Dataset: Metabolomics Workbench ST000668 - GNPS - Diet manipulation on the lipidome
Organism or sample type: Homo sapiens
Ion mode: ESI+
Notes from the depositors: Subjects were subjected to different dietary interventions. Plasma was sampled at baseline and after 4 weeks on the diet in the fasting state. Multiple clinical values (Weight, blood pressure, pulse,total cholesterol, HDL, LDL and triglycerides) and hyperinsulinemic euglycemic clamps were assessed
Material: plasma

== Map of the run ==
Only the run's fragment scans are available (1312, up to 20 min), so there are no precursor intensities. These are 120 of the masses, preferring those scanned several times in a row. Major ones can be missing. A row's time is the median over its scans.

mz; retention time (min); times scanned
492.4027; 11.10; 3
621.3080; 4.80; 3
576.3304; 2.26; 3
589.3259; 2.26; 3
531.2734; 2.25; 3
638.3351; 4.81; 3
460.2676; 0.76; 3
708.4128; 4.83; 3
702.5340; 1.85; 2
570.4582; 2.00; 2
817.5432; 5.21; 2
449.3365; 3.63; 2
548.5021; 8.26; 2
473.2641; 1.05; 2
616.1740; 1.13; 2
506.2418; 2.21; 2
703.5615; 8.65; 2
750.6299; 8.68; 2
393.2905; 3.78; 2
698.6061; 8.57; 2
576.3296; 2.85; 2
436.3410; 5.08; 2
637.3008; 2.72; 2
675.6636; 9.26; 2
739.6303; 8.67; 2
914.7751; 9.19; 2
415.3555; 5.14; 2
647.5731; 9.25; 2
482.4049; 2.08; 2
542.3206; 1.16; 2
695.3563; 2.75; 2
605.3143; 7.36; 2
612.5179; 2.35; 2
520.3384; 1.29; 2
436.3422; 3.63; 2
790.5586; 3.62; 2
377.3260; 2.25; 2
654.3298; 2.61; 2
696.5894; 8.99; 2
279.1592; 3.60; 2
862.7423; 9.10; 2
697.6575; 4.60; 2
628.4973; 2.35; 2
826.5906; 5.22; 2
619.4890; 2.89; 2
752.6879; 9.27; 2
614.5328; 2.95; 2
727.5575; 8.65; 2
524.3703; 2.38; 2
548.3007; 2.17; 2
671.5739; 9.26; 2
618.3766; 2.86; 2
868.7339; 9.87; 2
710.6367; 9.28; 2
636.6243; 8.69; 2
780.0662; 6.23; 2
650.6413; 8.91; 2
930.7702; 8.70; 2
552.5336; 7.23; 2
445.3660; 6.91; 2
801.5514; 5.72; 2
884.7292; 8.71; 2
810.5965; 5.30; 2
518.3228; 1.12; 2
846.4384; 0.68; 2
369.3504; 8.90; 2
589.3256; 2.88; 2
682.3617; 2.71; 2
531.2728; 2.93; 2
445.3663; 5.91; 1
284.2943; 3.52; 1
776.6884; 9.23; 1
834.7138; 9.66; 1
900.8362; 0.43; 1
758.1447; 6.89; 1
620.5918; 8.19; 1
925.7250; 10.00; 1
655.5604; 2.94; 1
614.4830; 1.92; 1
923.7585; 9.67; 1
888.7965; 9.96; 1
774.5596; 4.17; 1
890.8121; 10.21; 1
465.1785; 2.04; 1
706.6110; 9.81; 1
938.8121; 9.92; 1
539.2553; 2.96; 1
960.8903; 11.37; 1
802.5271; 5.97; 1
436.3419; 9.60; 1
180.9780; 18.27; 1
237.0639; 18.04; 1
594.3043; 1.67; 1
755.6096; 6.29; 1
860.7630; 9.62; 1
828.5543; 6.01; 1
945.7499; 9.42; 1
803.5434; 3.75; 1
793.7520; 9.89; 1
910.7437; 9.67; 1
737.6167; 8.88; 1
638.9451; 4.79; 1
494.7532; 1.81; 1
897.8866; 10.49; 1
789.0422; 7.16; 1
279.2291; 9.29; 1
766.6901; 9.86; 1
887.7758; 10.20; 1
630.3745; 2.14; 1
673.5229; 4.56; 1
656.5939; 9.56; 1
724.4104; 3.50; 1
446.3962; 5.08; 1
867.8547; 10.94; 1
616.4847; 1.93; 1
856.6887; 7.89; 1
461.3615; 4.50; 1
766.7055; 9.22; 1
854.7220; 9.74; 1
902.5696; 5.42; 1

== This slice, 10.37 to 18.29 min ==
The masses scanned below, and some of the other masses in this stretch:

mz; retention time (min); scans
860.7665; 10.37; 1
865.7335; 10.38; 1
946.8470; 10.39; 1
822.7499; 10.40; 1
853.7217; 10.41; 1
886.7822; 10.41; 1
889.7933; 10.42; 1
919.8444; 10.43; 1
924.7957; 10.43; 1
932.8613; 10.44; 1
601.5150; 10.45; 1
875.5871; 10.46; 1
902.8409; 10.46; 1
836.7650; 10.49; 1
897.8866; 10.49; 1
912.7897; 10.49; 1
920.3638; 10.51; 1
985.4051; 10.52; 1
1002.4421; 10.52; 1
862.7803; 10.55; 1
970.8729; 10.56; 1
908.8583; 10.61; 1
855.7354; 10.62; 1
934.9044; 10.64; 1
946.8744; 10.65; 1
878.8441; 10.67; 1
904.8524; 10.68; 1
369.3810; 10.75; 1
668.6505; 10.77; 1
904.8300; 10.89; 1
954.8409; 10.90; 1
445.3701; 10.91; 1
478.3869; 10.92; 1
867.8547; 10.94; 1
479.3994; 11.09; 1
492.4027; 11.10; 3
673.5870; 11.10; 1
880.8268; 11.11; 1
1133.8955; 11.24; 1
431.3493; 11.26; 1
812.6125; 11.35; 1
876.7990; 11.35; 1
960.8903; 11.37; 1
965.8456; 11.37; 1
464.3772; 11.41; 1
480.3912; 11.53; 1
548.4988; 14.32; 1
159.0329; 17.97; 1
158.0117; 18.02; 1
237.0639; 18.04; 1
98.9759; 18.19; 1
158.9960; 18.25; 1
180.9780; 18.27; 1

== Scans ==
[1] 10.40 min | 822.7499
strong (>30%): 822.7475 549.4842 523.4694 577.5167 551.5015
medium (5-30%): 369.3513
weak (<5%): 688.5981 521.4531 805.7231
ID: Lipid: TG 48:1 (C51H96O6, [M+NH4]+).
Peak formulas, by exact mass: 369.3513 C27H45+; 523.4694 C33H63O4+; 549.4842 C35H65O4+; 551.5015 C35H67O4+; 577.5167 C37H69O4+; 822.7475 precursor

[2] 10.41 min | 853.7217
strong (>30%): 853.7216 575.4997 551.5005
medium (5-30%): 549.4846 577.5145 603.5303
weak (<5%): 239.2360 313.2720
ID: Best ion formula, uncertain: C53H98NaO6+. (p = 0.69). Class: Glycerolipids.
Peak formulas, by exact mass: 577.5145 C35H70NaO4+; 603.5303 C37H72NaO4+; 853.7216 precursor

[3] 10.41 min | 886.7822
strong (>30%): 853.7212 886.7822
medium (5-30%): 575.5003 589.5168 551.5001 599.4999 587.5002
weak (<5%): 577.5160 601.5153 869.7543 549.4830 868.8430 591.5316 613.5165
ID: Ion formula C56H104NO6+; adduct and structure open. Some main peaks are unassigned, so the spectrum may be mixed.

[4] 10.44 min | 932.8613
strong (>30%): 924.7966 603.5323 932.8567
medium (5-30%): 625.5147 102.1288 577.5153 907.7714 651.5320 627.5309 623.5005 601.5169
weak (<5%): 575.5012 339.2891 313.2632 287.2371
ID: Ion formula C59H114NO6+; adduct and structure open. Some main peaks are unassigned, so the spectrum may be mixed.

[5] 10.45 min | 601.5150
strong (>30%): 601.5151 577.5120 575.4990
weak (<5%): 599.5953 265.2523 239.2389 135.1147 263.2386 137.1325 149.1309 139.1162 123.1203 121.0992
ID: Best ion formula, uncertain: C37H70NaO4+.

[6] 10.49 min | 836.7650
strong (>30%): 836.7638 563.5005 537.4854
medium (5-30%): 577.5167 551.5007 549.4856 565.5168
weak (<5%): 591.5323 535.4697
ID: [M+NH4]+ of TG 49:1, C52H98O6 (rule-based lipid annotation). Sum composition; the individual chains are not resolved.
Peak formulas, by exact mass: 537.4854 C34H65O4+; 549.4856 C35H65O4+; 551.5007 C35H67O4+; 563.5005 C36H67O4+; 565.5168 C36H69O4+; 577.5167 C37H69O4+; 591.5323 C38H71O4+; 836.7638 precursor

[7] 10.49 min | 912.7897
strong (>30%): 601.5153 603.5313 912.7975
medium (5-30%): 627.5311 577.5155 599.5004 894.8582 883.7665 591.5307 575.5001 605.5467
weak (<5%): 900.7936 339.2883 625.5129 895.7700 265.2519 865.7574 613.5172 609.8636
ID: Best ion formula, uncertain: C58H104NO6+.

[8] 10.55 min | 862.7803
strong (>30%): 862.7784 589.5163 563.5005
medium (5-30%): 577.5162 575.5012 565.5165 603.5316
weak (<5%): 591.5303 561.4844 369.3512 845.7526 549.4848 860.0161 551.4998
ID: Lipid: TG 51:2 (C54H100O6, [M+NH4]+). Sum composition; the individual chains are not resolved.
Peak formulas, by exact mass: 369.3512 C27H45+; 561.4844 C36H65O4+; 563.5005 C36H67O4+; 565.5165 C36H69O4+; 575.5012 C37H67O4+; 577.5162 C37H69O4+; 589.5163 C38H69O4+; 603.5316 C39H71O4+; 862.7784 precursor

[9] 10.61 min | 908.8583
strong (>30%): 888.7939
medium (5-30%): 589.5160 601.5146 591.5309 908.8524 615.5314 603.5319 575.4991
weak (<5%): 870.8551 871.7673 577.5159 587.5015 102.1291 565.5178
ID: Best ion formula, uncertain: C57H114NO6+. Some main peaks are unassigned, so the spectrum may be mixed.

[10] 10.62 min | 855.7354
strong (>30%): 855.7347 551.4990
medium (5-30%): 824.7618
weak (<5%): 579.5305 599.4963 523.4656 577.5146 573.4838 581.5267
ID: C53H100NaO6+; most likely C53H100O6 as [M+Na]+. No structure assigned. (p = 0.79). Class: Glycerolipids.
Peak formulas, by exact mass: 551.4990 C33H68NaO4+; 579.5305 C35H72NaO4+; 855.7347 precursor

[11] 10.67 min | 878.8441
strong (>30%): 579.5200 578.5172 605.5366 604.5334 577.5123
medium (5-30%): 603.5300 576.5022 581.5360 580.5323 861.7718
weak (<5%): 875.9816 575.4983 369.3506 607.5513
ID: Best ion formula, uncertain: C56H112NO5+. A better scan would help confirm this.

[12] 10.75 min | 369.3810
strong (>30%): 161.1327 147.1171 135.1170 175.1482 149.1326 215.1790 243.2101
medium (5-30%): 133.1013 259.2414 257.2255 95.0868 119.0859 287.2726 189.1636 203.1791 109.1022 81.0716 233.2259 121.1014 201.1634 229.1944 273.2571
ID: Small ions: 161.1327 C12H17+, 149.1326 C11H17+, 147.1171 C11H15+, 135.1170 C10H15+, 133.1013 C10H13+, 121.1014 C9H13+, 119.0859 C9H11+, 109.1022 C8H13+. Formula candidates: C23H49N2O+, score 0.11.

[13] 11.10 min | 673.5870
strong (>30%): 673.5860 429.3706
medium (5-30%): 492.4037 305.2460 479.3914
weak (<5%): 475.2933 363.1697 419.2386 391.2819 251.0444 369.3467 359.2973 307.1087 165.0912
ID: Formula candidates: C42H77N2O4+, score 0.25.

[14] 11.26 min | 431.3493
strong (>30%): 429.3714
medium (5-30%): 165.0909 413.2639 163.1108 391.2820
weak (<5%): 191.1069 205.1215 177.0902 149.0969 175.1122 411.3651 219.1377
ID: Best ion formula, uncertain: C28H47O3+. A better scan would help confirm this. Some main peaks are unassigned, so the spectrum may be mixed.

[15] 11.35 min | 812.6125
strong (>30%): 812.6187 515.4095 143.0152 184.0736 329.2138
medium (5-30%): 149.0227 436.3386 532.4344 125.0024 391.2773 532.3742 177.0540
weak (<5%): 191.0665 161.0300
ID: Fragments are those of a phosphatidylcholine. Mass fits PC 38:3, C46H86NO8P, as [M+H]+. Only the total of carbons and double bonds is known.
Peak formulas, by exact mass: 149.0227 C8H5O3+; 177.0540 C10H9O3+; 184.0736 C5H15NO4P+; 515.4095 C33H55O4+; 532.3742 C28H55NO6P+; 532.4344 C33H58NO4+; 812.6187 precursor

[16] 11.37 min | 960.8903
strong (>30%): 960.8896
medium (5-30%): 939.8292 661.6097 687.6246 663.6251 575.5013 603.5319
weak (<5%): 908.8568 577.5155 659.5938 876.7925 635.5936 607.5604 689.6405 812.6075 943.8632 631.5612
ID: triacylglycerol; TG 58:2; C61H114O6; [M+NH4]+. Only the total of carbons and double bonds is known.
Peak formulas, by exact mass: 575.5013 C37H67O4+; 577.5155 C37H69O4+; 603.5319 C39H71O4+; 635.5936 C41H79O4+; 659.5938 C43H79O4+; 661.6097 C43H81O4+; 663.6251 C43H83O4+; 687.6246 C45H83O4+; 689.6405 C45H85O4+; 908.8568 C61H112O4+•; 943.8632 C61H115O6+; 960.8896 precursor

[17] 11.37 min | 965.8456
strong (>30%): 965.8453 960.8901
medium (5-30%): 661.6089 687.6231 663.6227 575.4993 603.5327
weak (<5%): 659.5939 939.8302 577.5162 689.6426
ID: Appears at about the same time as scan 16, and the two masses fit one molecule, C61H114O6, as [M+NH4]+ there and [M+Na]+ here. The ion is then C61H114NaO6+.

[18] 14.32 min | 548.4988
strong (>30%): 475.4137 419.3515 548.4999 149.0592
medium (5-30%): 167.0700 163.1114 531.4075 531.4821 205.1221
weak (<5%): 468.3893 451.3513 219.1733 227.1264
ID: Likely Irganox 1076, CCCCCCCCCCCCCCCCCCOC(=O)CCc1cc(C(C)(C)C)c(O)c(C(C)(C)C)c1 or a close isomer (C35H62O3, [M+NH4]+). (p = 0.77). Class: Fatty Acyls.
Peak formulas, by exact mass: 149.0592 C9H9O2+; 163.1114 C11H15O+; 167.0700 C9H11O3+; 205.1221 C13H17O2+; 419.3515 C27H47O3+; 475.4137 C31H55O3+; 548.4999 precursor

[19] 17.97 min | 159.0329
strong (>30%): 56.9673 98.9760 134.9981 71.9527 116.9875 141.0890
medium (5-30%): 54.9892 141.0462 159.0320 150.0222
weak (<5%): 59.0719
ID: Reads as inorganic or metal-containing ion. (p = 0.80)

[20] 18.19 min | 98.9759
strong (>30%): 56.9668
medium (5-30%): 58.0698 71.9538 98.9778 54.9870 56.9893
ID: Reads as inorganic or metal-containing ion. (p = 0.80)

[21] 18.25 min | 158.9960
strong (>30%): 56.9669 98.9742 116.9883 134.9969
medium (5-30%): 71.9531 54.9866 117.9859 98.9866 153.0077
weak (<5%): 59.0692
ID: Reads as inorganic or metal-containing ion. (p = 0.80)

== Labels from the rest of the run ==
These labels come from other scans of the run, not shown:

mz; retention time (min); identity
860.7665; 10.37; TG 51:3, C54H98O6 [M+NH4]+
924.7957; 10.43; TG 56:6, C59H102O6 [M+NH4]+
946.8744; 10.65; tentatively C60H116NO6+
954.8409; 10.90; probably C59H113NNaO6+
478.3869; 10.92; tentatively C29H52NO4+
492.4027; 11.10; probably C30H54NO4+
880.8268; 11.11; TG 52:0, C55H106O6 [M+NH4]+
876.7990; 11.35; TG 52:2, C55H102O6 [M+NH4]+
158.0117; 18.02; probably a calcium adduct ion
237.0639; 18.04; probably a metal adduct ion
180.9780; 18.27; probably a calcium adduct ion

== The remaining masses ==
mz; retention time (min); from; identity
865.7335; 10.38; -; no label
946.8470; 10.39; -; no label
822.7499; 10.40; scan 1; TG 48:1, C51H96O6 [M+NH4]+
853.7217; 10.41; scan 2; tentatively C53H98NaO6+
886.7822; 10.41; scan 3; probably C56H104NO6+ (the spectrum may be mixed)
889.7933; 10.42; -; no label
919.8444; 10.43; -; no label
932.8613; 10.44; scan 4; probably C59H114NO6+ (the spectrum may be mixed)
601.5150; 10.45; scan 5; tentatively C37H70NaO4+
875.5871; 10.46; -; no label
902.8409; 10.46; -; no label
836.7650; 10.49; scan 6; TG 49:1, C52H98O6 [M+NH4]+
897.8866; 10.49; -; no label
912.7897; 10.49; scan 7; perhaps an isotope peak of C58H104NO6+
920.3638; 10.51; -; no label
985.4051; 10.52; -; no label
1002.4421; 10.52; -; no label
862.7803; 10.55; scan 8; TG 51:2, C54H100O6 [M+NH4]+
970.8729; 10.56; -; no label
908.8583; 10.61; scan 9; tentatively C57H114NO6+ (the spectrum may be mixed)
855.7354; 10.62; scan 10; probably C53H100O6 [M+Na]+
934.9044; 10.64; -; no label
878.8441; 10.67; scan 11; tentatively C56H112NO5+
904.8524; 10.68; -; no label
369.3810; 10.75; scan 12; no label
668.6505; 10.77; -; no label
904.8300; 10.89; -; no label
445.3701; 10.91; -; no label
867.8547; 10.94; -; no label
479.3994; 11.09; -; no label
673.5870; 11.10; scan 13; no label
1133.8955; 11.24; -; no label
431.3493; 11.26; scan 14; tentatively C28H47O3+ (the spectrum may be mixed)
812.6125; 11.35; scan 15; PC 38:3, C46H86NO8P [M+H]+
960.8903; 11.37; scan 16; TG 58:2, C61H114O6 [M+NH4]+
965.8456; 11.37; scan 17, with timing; probably [M+Na]+ of the molecule that gives 960.8903 (TG 58:2)
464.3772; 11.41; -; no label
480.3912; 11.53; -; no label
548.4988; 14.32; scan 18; likely Irganox 1076 or an isomer, C35H62O3 [M+NH4]+, usually a lab contaminant
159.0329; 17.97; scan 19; probably an inorganic or metal-containing ion
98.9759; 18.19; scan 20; probably an inorganic or metal-containing ion
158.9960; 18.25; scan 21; probably an inorganic or metal-containing ion

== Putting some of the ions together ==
- At 11.37 min, 2 masses probably come from one molecule, TG 58:2 (C61H114O6): 960.8903 [M+NH4]+ and 965.8456 [M+Na]+.